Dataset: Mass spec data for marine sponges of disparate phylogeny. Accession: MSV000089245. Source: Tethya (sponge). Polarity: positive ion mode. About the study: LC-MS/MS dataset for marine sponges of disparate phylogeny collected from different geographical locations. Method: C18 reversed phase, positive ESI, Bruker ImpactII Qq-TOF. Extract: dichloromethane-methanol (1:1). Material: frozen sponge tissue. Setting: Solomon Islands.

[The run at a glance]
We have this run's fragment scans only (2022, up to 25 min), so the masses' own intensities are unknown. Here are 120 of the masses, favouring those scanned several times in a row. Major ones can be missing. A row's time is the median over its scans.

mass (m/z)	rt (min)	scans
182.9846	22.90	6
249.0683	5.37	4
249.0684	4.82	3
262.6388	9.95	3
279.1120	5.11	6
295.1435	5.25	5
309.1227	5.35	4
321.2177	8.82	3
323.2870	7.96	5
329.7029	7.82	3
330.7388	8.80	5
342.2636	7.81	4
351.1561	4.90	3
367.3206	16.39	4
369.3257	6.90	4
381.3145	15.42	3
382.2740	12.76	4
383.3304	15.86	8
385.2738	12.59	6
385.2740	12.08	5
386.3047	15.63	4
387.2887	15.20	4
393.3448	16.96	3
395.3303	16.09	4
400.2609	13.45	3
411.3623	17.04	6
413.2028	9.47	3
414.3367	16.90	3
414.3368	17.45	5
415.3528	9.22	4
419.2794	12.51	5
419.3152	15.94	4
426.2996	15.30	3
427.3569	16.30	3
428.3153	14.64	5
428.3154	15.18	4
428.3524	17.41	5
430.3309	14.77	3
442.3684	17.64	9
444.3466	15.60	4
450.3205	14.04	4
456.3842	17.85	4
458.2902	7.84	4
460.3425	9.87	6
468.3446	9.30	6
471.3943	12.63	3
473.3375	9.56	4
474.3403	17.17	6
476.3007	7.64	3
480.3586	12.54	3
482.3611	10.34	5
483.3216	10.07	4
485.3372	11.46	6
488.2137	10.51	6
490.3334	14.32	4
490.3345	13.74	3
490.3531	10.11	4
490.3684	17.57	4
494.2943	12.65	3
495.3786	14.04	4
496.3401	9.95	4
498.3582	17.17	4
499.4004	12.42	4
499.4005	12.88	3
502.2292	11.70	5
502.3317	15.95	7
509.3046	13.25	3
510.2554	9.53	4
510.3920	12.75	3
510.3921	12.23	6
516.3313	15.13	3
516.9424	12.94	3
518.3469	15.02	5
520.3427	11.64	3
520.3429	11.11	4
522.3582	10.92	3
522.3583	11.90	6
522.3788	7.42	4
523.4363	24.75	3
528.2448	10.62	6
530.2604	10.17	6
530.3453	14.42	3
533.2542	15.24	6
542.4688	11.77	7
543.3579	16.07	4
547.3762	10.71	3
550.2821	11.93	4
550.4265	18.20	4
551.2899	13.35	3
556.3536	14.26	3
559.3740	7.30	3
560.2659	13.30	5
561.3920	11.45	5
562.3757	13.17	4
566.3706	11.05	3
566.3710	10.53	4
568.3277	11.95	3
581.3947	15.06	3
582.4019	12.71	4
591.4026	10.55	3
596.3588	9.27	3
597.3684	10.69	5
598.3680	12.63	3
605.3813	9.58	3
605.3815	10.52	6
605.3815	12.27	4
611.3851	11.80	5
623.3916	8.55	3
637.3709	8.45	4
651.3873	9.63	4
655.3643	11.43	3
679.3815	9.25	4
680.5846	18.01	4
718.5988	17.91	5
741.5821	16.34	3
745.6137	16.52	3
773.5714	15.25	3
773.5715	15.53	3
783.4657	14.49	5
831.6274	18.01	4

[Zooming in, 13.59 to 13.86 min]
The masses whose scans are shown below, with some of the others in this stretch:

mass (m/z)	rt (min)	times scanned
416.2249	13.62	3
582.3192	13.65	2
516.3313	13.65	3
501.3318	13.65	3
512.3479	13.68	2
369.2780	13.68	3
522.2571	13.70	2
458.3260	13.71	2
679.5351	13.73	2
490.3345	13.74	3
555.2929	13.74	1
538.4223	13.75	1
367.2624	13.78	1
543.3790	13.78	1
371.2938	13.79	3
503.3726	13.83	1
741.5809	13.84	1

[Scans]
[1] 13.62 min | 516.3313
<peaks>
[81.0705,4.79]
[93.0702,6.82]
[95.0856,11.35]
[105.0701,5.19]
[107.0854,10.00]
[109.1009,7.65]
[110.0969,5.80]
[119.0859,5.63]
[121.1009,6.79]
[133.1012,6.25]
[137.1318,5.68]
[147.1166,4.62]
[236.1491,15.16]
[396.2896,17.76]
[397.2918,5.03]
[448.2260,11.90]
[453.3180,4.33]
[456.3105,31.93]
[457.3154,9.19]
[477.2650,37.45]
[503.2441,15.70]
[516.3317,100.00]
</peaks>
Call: C30H46NO6+; most likely C30H45NO6 as [M+H]+. No structure assigned. Estimated probability 0.95.
Peaks:
  m/z 81.0705 C6H9+
  m/z 93.0702 C7H9+
  m/z 95.0856 C7H11+
  m/z 105.0701 C8H9+
  m/z 107.0854 C8H11+
  m/z 109.1009 C8H13+
  m/z 110.0969 C7H12N+
  m/z 119.0859 C9H11+
  m/z 147.1166 C11H15+
  m/z 236.1491 C10H22NO5+
  m/z 396.2896 C26H38NO2+
  m/z 456.3105 C28H42NO4+
  m/z 516.3317 precursor

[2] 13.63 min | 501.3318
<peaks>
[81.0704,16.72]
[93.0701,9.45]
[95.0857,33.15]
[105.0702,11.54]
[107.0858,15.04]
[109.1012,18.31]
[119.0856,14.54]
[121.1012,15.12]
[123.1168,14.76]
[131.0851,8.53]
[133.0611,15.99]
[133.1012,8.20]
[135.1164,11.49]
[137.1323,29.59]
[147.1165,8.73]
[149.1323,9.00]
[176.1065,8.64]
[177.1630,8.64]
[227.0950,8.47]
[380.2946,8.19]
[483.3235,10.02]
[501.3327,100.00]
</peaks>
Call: C29H45N2O5+; most likely C29H44N2O5 as [M+H]+. No structure assigned. Estimated probability 0.82.
Peaks:
  m/z 81.0704 C6H9+
  m/z 93.0701 C7H9+
  m/z 95.0857 C7H11+
  m/z 105.0702 C8H9+
  m/z 107.0858 C8H11+
  m/z 109.1012 C8H13+
  m/z 119.0856 C9H11+
  m/z 131.0851 C10H11+
  m/z 133.0611 C4H9N2O3+
  m/z 147.1165 C11H15+
  m/z 149.1323 C11H17+
  m/z 176.1065 C11H14NO+
  m/z 177.1630 C13H21+
  m/z 380.2946 C26H38NO+
  m/z 483.3235 C29H43N2O4+
  m/z 501.3327 precursor

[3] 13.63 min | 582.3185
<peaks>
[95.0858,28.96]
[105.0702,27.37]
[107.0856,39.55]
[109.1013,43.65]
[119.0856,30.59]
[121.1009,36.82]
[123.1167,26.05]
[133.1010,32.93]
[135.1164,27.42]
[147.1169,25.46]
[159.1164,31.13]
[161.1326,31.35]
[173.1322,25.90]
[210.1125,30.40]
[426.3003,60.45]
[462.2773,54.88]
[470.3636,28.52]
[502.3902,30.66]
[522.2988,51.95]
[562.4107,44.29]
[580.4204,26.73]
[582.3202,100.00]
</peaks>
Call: Ion formula probably C30H49NO8P+. Estimated probability 0.56.
Peaks:
  m/z 95.0858 C7H11+
  m/z 105.0702 C8H9+
  m/z 107.0856 C8H11+
  m/z 109.1013 C8H13+
  m/z 119.0856 C9H11+
  m/z 147.1169 C11H15+
  m/z 159.1164 C12H15+
  m/z 161.1326 C12H17+
  m/z 173.1322 C13H17+
  m/z 210.1125 C11H16NO3+
  m/z 462.2773 C26H41NO4P+
  m/z 522.2988 C28H45NO6P+
  m/z 582.3202 precursor

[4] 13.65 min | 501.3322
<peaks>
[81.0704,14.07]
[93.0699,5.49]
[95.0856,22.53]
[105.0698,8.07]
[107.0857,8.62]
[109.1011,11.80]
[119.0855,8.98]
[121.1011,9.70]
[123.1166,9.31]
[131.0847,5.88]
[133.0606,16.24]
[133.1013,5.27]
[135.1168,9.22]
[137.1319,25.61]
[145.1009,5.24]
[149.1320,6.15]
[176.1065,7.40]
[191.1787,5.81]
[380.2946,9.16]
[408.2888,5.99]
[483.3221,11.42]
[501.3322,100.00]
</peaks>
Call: C29H45N2O5+; most likely C29H44N2O5 as [M+H]+. No structure assigned. Estimated probability 0.84.
Peaks:
  m/z 81.0704 C6H9+
  m/z 93.0699 C7H9+
  m/z 95.0856 C7H11+
  m/z 105.0698 C8H9+
  m/z 107.0857 C8H11+
  m/z 109.1011 C8H13+
  m/z 119.0855 C9H11+
  m/z 131.0847 C10H11+
  m/z 133.0606 C4H9N2O3+
  m/z 145.1009 C11H13+
  m/z 149.1320 C11H17+
  m/z 176.1065 C11H14NO+
  m/z 191.1787 C14H23+
  m/z 380.2946 C26H38NO+
  m/z 408.2888 C27H38NO2+
  m/z 483.3221 C29H43N2O4+
  m/z 501.3322 precursor

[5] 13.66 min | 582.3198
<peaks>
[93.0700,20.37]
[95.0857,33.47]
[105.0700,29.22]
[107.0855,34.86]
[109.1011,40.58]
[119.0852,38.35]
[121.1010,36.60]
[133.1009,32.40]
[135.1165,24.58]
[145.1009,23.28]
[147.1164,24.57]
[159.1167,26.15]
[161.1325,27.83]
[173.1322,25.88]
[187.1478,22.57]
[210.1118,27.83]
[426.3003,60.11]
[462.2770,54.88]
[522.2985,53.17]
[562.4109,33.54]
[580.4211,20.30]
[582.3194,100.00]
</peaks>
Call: Ion formula probably C30H49NO8P+. Estimated probability 0.56.
Peaks:
  m/z 93.0700 C7H9+
  m/z 95.0857 C7H11+
  m/z 105.0700 C8H9+
  m/z 107.0855 C8H11+
  m/z 109.1011 C8H13+
  m/z 119.0852 C9H11+
  m/z 145.1009 C11H13+
  m/z 147.1164 C11H15+
  m/z 159.1167 C12H15+
  m/z 161.1325 C12H17+
  m/z 173.1322 C13H17+
  m/z 187.1478 C14H19+
  m/z 210.1118 C11H16NO3+
  m/z 462.2770 C26H41NO4P+
  m/z 522.2985 C28H45NO6P+
  m/z 582.3194 precursor

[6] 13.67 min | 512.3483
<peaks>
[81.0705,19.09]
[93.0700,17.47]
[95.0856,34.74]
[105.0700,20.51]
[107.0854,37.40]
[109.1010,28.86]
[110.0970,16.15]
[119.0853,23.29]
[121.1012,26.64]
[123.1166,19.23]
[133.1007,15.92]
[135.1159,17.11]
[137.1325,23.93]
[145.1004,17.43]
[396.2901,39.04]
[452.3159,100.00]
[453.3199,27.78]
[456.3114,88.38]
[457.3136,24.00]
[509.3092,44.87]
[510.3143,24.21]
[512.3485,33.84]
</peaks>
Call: Ion formula probably C30H46N3O4+. Estimated probability 0.54.
Peaks:
  m/z 81.0705 C6H9+
  m/z 93.0700 C7H9+
  m/z 95.0856 C7H11+
  m/z 105.0700 C8H9+
  m/z 107.0854 C8H11+
  m/z 109.1010 C8H13+
  m/z 110.0970 C7H12N+
  m/z 119.0853 C9H11+
  m/z 145.1004 C11H13+
  m/z 396.2901 C26H38NO2+
  m/z 452.3159 C29H42NO3+
  m/z 456.3114 C28H42NO4+
  m/z 512.3485 precursor

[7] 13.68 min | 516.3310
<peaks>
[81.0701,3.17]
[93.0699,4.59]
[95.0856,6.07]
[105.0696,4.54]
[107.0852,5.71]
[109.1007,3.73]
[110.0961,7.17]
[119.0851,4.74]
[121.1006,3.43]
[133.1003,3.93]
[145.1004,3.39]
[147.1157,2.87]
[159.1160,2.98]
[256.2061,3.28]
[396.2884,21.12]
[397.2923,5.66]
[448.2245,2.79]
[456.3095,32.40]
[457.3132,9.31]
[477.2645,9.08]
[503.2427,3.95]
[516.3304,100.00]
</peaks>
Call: C30H46NO6+; most likely C30H45NO6 as [M+H]+. No structure assigned. Estimated probability 0.95.
Peaks:
  m/z 81.0701 C6H9+
  m/z 93.0699 C7H9+
  m/z 95.0856 C7H11+
  m/z 105.0696 C8H9+
  m/z 107.0852 C8H11+
  m/z 109.1007 C8H13+
  m/z 110.0961 C7H12N+
  m/z 119.0851 C9H11+
  m/z 145.1004 C11H13+
  m/z 147.1157 C11H15+
  m/z 159.1160 C12H15+
  m/z 256.2061 C18H26N+
  m/z 396.2884 C26H38NO2+
  m/z 456.3095 C28H42NO4+
  m/z 516.3304 precursor

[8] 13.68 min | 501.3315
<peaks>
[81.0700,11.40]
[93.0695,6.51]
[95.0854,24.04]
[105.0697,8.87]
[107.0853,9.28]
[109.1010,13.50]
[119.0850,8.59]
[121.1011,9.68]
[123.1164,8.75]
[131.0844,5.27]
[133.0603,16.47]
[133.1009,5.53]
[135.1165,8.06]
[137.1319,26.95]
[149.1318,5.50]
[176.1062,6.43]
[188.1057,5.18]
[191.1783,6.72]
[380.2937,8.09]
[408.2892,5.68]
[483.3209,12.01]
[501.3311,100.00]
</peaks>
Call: C29H45N2O5+; most likely C29H44N2O5 as [M+H]+. No structure assigned. Estimated probability 0.84.
Peaks:
  m/z 81.0700 C6H9+
  m/z 93.0695 C7H9+
  m/z 95.0854 C7H11+
  m/z 105.0697 C8H9+
  m/z 107.0853 C8H11+
  m/z 109.1010 C8H13+
  m/z 119.0850 C9H11+
  m/z 131.0844 C10H11+
  m/z 133.0603 C4H9N2O3+
  m/z 149.1318 C11H17+
  m/z 176.1062 C11H14NO+
  m/z 188.1057 C12H14NO+
  m/z 191.1783 C14H23+
  m/z 380.2937 C26H38NO+
  m/z 408.2892 C27H38NO2+
  m/z 483.3209 C29H43N2O4+
  m/z 501.3311 precursor

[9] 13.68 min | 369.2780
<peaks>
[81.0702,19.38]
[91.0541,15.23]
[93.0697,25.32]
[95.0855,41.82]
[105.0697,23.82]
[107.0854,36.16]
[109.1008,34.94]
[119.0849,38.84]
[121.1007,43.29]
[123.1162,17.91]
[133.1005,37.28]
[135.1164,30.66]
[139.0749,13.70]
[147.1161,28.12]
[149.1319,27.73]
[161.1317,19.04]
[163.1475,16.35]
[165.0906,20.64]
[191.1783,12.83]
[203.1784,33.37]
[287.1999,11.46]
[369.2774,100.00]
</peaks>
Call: Composition C25H37O2+; not identified further. Estimated probability 1.00. Likely class: Prenol lipids.
Peaks:
  m/z 81.0702 C6H9+
  m/z 91.0541 C7H7+
  m/z 93.0697 C7H9+
  m/z 95.0855 C7H11+
  m/z 105.0697 C8H9+
  m/z 107.0854 C8H11+
  m/z 109.1008 C8H13+
  m/z 119.0849 C9H11+
  m/z 139.0749 C8H11O2+
  m/z 147.1161 C11H15+
  m/z 149.1319 C11H17+
  m/z 161.1317 C12H17+
  m/z 163.1475 C12H19+
  m/z 165.0906 C10H13O2+
  m/z 191.1783 C14H23+
  m/z 203.1784 C15H23+
  m/z 287.1999 C19H27O2+
  m/z 369.2774 precursor

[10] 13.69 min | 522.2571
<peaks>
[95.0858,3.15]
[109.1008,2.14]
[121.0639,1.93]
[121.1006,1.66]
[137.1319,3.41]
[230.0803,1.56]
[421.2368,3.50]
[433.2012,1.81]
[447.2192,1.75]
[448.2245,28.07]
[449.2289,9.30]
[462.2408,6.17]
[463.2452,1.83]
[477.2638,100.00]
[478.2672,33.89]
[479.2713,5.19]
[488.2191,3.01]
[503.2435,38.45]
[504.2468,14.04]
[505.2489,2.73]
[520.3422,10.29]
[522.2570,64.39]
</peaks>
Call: Candidate ion formulas, none certain: C25H42NNaO7P+ 0.24.

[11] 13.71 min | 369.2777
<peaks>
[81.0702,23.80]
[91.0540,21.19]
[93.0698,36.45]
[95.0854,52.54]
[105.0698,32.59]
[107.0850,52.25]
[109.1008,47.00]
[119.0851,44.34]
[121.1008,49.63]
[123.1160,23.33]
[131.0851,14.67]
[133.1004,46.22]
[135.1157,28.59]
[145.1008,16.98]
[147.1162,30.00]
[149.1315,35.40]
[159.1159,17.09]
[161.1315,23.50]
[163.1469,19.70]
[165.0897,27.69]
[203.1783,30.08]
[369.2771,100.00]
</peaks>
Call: Composition C25H37O2+; not identified further. Estimated probability 1.00. Likely class: Prenol lipids.
Peaks:
  m/z 81.0702 C6H9+
  m/z 91.0540 C7H7+
  m/z 93.0698 C7H9+
  m/z 95.0854 C7H11+
  m/z 105.0698 C8H9+
  m/z 107.0850 C8H11+
  m/z 109.1008 C8H13+
  m/z 119.0851 C9H11+
  m/z 131.0851 C10H11+
  m/z 145.1008 C11H13+
  m/z 147.1162 C11H15+
  m/z 149.1315 C11H17+
  m/z 159.1159 C12H15+
  m/z 161.1315 C12H17+
  m/z 163.1469 C12H19+
  m/z 165.0897 C10H13O2+
  m/z 203.1783 C15H23+
  m/z 369.2771 precursor

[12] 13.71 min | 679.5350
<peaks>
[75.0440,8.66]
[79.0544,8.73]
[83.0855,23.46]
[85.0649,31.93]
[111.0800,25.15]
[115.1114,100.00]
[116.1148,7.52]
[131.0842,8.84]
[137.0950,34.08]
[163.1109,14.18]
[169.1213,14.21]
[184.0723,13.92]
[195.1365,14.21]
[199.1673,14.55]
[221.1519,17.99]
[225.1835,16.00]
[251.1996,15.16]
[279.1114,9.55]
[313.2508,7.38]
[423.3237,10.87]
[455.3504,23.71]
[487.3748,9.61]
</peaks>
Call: C37H75O10+; most likely C37H74O10 as [M+H]+. No structure assigned. Estimated probability 0.77.
Peaks:
  m/z 75.0440 C3H7O2+
  m/z 79.0544 C6H7+
  m/z 83.0855 C6H11+
  m/z 85.0649 C5H9O+
  m/z 111.0800 C7H11O+
  m/z 115.1114 C7H15O+
  m/z 131.0842 C10H11+
  m/z 137.0950 C9H13O+
  m/z 163.1109 C11H15O+
  m/z 169.1213 C10H17O2+
  m/z 195.1365 C12H19O2+
  m/z 221.1519 C14H21O2+
  m/z 225.1835 C14H25O2+
  m/z 251.1996 C16H27O2+
  m/z 313.2508 C22H33O+
Candidates for C37H74O10 [M+H]+, with the chance of each:
  0.44 4,6,8,10,12,14,16,18,20,22-decamethoxyheptacos-1-ene, C=CCC(CC(CC(CC(CC(CC(CC(CC(CC(CC(CCCCC)OC)OC)OC)OC)OC)OC)OC)OC)OC)OC
  0.56 something else

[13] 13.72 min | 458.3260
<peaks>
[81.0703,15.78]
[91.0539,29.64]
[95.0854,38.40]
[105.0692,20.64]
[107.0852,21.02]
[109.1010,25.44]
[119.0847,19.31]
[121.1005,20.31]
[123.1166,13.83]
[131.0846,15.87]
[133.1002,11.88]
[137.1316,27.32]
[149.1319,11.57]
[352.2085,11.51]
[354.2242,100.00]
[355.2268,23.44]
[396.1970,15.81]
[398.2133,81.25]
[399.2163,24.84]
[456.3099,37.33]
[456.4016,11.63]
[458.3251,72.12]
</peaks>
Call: Low-mass fragments fit 109.1010 C8H13+, 107.0852 C8H11+, 95.0854 C7H11+, 91.0539 C7H7+, 81.0703 C6H9+.

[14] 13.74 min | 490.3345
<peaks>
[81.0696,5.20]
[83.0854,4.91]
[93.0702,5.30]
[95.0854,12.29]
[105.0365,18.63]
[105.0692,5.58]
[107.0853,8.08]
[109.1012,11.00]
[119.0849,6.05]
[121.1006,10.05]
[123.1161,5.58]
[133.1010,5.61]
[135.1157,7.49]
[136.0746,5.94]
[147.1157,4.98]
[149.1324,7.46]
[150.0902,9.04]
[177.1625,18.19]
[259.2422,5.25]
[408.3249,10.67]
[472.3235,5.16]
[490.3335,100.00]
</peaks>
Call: Ion formula probably C29H48NO3S+. Estimated probability 0.83.
Peaks:
  m/z 81.0696 C6H9+
  m/z 83.0854 C6H11+
  m/z 93.0702 C7H9+
  m/z 95.0854 C7H11+
  m/z 105.0365 C4H9OS+
  m/z 105.0692 C8H9+
  m/z 107.0853 C8H11+
  m/z 109.1012 C8H13+
  m/z 119.0849 C9H11+
  m/z 136.0746 C8H10NO+
  m/z 147.1157 C11H15+
  m/z 149.1324 C11H17+
  m/z 150.0902 C9H12NO+
  m/z 177.1625 C13H21+
  m/z 259.2422 C19H31+
  m/z 408.3249 C28H42NO+
  m/z 472.3235 C29H46NO2S+
  m/z 490.3335 precursor

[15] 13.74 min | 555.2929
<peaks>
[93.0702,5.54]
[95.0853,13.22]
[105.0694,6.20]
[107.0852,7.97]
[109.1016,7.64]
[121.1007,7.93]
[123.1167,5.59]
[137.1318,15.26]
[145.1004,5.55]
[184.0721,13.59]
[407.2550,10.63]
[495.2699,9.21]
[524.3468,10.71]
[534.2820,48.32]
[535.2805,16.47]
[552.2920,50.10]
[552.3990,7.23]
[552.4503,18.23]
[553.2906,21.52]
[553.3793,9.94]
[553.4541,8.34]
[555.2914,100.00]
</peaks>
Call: Mass differences fit C2H4O2 to 495.2699. Low-mass fragments fit 109.1016 C8H13+, 107.0852 C8H11+, 105.0694 C8H9+, 95.0853 C7H11+, 93.0702 C7H9+.

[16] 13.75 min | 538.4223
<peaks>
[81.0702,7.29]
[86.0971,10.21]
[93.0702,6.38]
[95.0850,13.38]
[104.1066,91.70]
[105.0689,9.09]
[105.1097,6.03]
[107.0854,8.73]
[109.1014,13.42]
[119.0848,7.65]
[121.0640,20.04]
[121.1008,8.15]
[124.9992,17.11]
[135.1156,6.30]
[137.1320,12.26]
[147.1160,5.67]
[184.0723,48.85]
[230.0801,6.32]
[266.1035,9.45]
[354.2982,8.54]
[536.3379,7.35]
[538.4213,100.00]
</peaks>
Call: Tentatively the lipid LPC O-20:0 (C28H60NO6P, [M+H]+). Estimated probability 0.51.
Peaks:
  m/z 81.0702 C6H9+
  m/z 86.0971 C5H12N+
  m/z 93.0702 C7H9+
  m/z 95.0850 C7H11+
  m/z 104.1066 C5H14NO+
  m/z 105.0689 C8H9+
  m/z 107.0854 C8H11+
  m/z 109.1014 C8H13+
  m/z 119.0848 C9H11+
  m/z 121.0640 C8H9O+
  m/z 124.9992 C2H6O4P+
  m/z 147.1160 C11H15+
  m/z 184.0723 C5H15NO4P+
  m/z 538.4213 precursor

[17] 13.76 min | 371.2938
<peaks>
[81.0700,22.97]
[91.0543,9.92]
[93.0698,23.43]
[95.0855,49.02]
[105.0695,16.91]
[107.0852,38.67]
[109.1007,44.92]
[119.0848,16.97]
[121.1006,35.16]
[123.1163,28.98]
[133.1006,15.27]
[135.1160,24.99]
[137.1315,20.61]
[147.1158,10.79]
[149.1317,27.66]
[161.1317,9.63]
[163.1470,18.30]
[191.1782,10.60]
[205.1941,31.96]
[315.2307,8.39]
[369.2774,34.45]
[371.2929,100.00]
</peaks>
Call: Composition C25H39O2+; not identified further. Estimated probability 1.00.
Peaks:
  m/z 81.0700 C6H9+
  m/z 91.0543 C7H7+
  m/z 93.0698 C7H9+
  m/z 95.0855 C7H11+
  m/z 105.0695 C8H9+
  m/z 107.0852 C8H11+
  m/z 109.1007 C8H13+
  m/z 119.0848 C9H11+
  m/z 147.1158 C11H15+
  m/z 149.1317 C11H17+
  m/z 161.1317 C12H17+
  m/z 163.1470 C12H19+
  m/z 191.1782 C14H23+
  m/z 205.1941 C15H25+
  m/z 315.2307 C21H31O2+
  m/z 371.2929 precursor

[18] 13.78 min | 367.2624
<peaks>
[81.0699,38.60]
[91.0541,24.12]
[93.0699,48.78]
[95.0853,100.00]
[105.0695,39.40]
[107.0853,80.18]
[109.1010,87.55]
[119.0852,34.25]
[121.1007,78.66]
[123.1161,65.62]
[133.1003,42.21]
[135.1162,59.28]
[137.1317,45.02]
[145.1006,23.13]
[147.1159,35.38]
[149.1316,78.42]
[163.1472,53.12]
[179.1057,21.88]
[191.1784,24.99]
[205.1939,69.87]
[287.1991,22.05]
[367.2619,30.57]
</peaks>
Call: Composition C25H35O2+; not identified further. Estimated probability 0.91.
Peaks:
  m/z 81.0699 C6H9+
  m/z 91.0541 C7H7+
  m/z 93.0699 C7H9+
  m/z 95.0853 C7H11+
  m/z 105.0695 C8H9+
  m/z 107.0853 C8H11+
  m/z 109.1010 C8H13+
  m/z 119.0852 C9H11+
  m/z 145.1006 C11H13+
  m/z 147.1159 C11H15+
  m/z 149.1316 C11H17+
  m/z 163.1472 C12H19+
  m/z 179.1057 C11H15O2+
  m/z 191.1784 C14H23+
  m/z 205.1939 C15H25+
  m/z 287.1991 C19H27O2+
  m/z 367.2619 precursor

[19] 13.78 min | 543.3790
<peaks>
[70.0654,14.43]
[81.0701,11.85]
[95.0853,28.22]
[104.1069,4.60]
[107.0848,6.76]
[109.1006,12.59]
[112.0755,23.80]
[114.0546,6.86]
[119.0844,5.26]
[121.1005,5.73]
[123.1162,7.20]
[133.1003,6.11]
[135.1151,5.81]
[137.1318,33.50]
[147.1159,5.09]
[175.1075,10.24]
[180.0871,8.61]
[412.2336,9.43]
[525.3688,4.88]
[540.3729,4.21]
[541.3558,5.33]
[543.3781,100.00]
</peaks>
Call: Mass differences fit H2O to 525.3688. Candidate ion formulas, none certain: C32H51N2O5+ 0.73. The first would be C32H50N2O5 as [M+H]+. Assuming C32H51N2O5+: fragments: 525.3688 C32H49N2O4+, 180.0871 C6H14NO5+, 175.1075 C7H15N2O3+, 147.1159 C11H15+, 119.0844 C9H11+, 114.0546 C5H8NO2+, 112.0755 C6H10NO+, 109.1006 C8H13+, 107.0848 C8H11+, 104.1069 C5H14NO+, 95.0853 C7H11+, 81.0701 C6H9+, 70.0654 C4H8N+.

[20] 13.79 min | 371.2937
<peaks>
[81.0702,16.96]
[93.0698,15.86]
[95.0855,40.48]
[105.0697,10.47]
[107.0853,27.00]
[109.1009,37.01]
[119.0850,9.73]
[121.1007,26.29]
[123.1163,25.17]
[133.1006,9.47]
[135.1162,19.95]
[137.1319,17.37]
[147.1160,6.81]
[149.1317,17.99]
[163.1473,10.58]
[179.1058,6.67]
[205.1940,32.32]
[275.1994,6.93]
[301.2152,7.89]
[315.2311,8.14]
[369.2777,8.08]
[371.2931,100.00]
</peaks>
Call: Composition C25H39O2+; not identified further. Estimated probability 1.00.
Peaks:
  m/z 81.0702 C6H9+
  m/z 93.0698 C7H9+
  m/z 95.0855 C7H11+
  m/z 105.0697 C8H9+
  m/z 107.0853 C8H11+
  m/z 109.1009 C8H13+
  m/z 119.0850 C9H11+
  m/z 147.1160 C11H15+
  m/z 149.1317 C11H17+
  m/z 163.1473 C12H19+
  m/z 179.1058 C11H15O2+
  m/z 205.1940 C15H25+
  m/z 275.1994 C18H27O2+
  m/z 301.2152 C20H29O2+
  m/z 315.2311 C21H31O2+
  m/z 371.2931 precursor

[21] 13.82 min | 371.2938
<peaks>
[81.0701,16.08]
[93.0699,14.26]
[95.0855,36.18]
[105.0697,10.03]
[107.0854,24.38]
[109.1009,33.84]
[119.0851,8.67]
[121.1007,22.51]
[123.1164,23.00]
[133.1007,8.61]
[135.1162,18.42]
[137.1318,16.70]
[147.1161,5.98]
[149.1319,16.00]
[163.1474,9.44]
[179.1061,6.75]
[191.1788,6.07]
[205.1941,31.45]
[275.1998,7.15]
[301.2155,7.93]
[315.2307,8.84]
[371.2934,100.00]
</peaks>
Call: Composition C25H39O2+; not identified further. Estimated probability 1.00. Likely class: Prenol lipids.
Peaks:
  m/z 81.0701 C6H9+
  m/z 93.0699 C7H9+
  m/z 95.0855 C7H11+
  m/z 105.0697 C8H9+
  m/z 107.0854 C8H11+
  m/z 109.1009 C8H13+
  m/z 119.0851 C9H11+
  m/z 147.1161 C11H15+
  m/z 149.1319 C11H17+
  m/z 163.1474 C12H19+
  m/z 179.1061 C11H15O2+
  m/z 191.1788 C14H23+
  m/z 205.1941 C15H25+
  m/z 275.1998 C18H27O2+
  m/z 301.2155 C20H29O2+
  m/z 315.2307 C21H31O2+
  m/z 371.2934 precursor

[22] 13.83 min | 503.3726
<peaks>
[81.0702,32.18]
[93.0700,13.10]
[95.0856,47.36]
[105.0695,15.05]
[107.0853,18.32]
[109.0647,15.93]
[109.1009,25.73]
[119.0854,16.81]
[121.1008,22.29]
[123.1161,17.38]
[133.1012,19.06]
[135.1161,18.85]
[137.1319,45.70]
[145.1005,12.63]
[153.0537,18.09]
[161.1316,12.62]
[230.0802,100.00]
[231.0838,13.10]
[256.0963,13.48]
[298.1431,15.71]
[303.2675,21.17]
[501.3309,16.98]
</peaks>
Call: Ion formula probably C31H51O5+. This ion alone may not settle the call. Estimated probability 0.67.
Peaks:
  m/z 81.0702 C6H9+
  m/z 93.0700 C7H9+
  m/z 95.0856 C7H11+
  m/z 105.0695 C8H9+
  m/z 107.0853 C8H11+
  m/z 109.0647 C7H9O+
  m/z 109.1009 C8H13+
  m/z 119.0854 C9H11+
  m/z 145.1005 C11H13+
  m/z 153.0537 C8H9O3+
  m/z 161.1316 C12H17+
  m/z 303.2675 C21H35O+

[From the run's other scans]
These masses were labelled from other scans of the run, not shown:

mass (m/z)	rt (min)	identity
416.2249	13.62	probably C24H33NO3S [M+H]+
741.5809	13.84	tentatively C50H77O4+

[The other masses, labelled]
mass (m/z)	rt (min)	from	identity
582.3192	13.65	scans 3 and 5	tentatively C30H49NO8P+
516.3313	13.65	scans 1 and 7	probably C30H45NO6 [M+H]+
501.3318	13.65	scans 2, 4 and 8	probably C29H44N2O5 [M+H]+
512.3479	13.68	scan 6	tentatively C30H46N3O4+
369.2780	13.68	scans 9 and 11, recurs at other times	C25H37O2+ (perhaps background, or a peak's tail)
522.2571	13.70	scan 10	unassigned
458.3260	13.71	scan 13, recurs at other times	unassigned (perhaps background, or a peak's tail)
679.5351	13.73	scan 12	probably C37H74O10 [M+H]+
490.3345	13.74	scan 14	tentatively C29H48NO3S+
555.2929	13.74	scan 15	unassigned
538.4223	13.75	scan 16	tentatively LPC O-20:0, C28H60NO6P [M+H]+
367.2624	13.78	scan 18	C25H35O2+
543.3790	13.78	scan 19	unassigned
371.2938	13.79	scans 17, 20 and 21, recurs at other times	C25H39O2+ (perhaps background, or a peak's tail)
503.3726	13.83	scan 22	tentatively C31H51O5+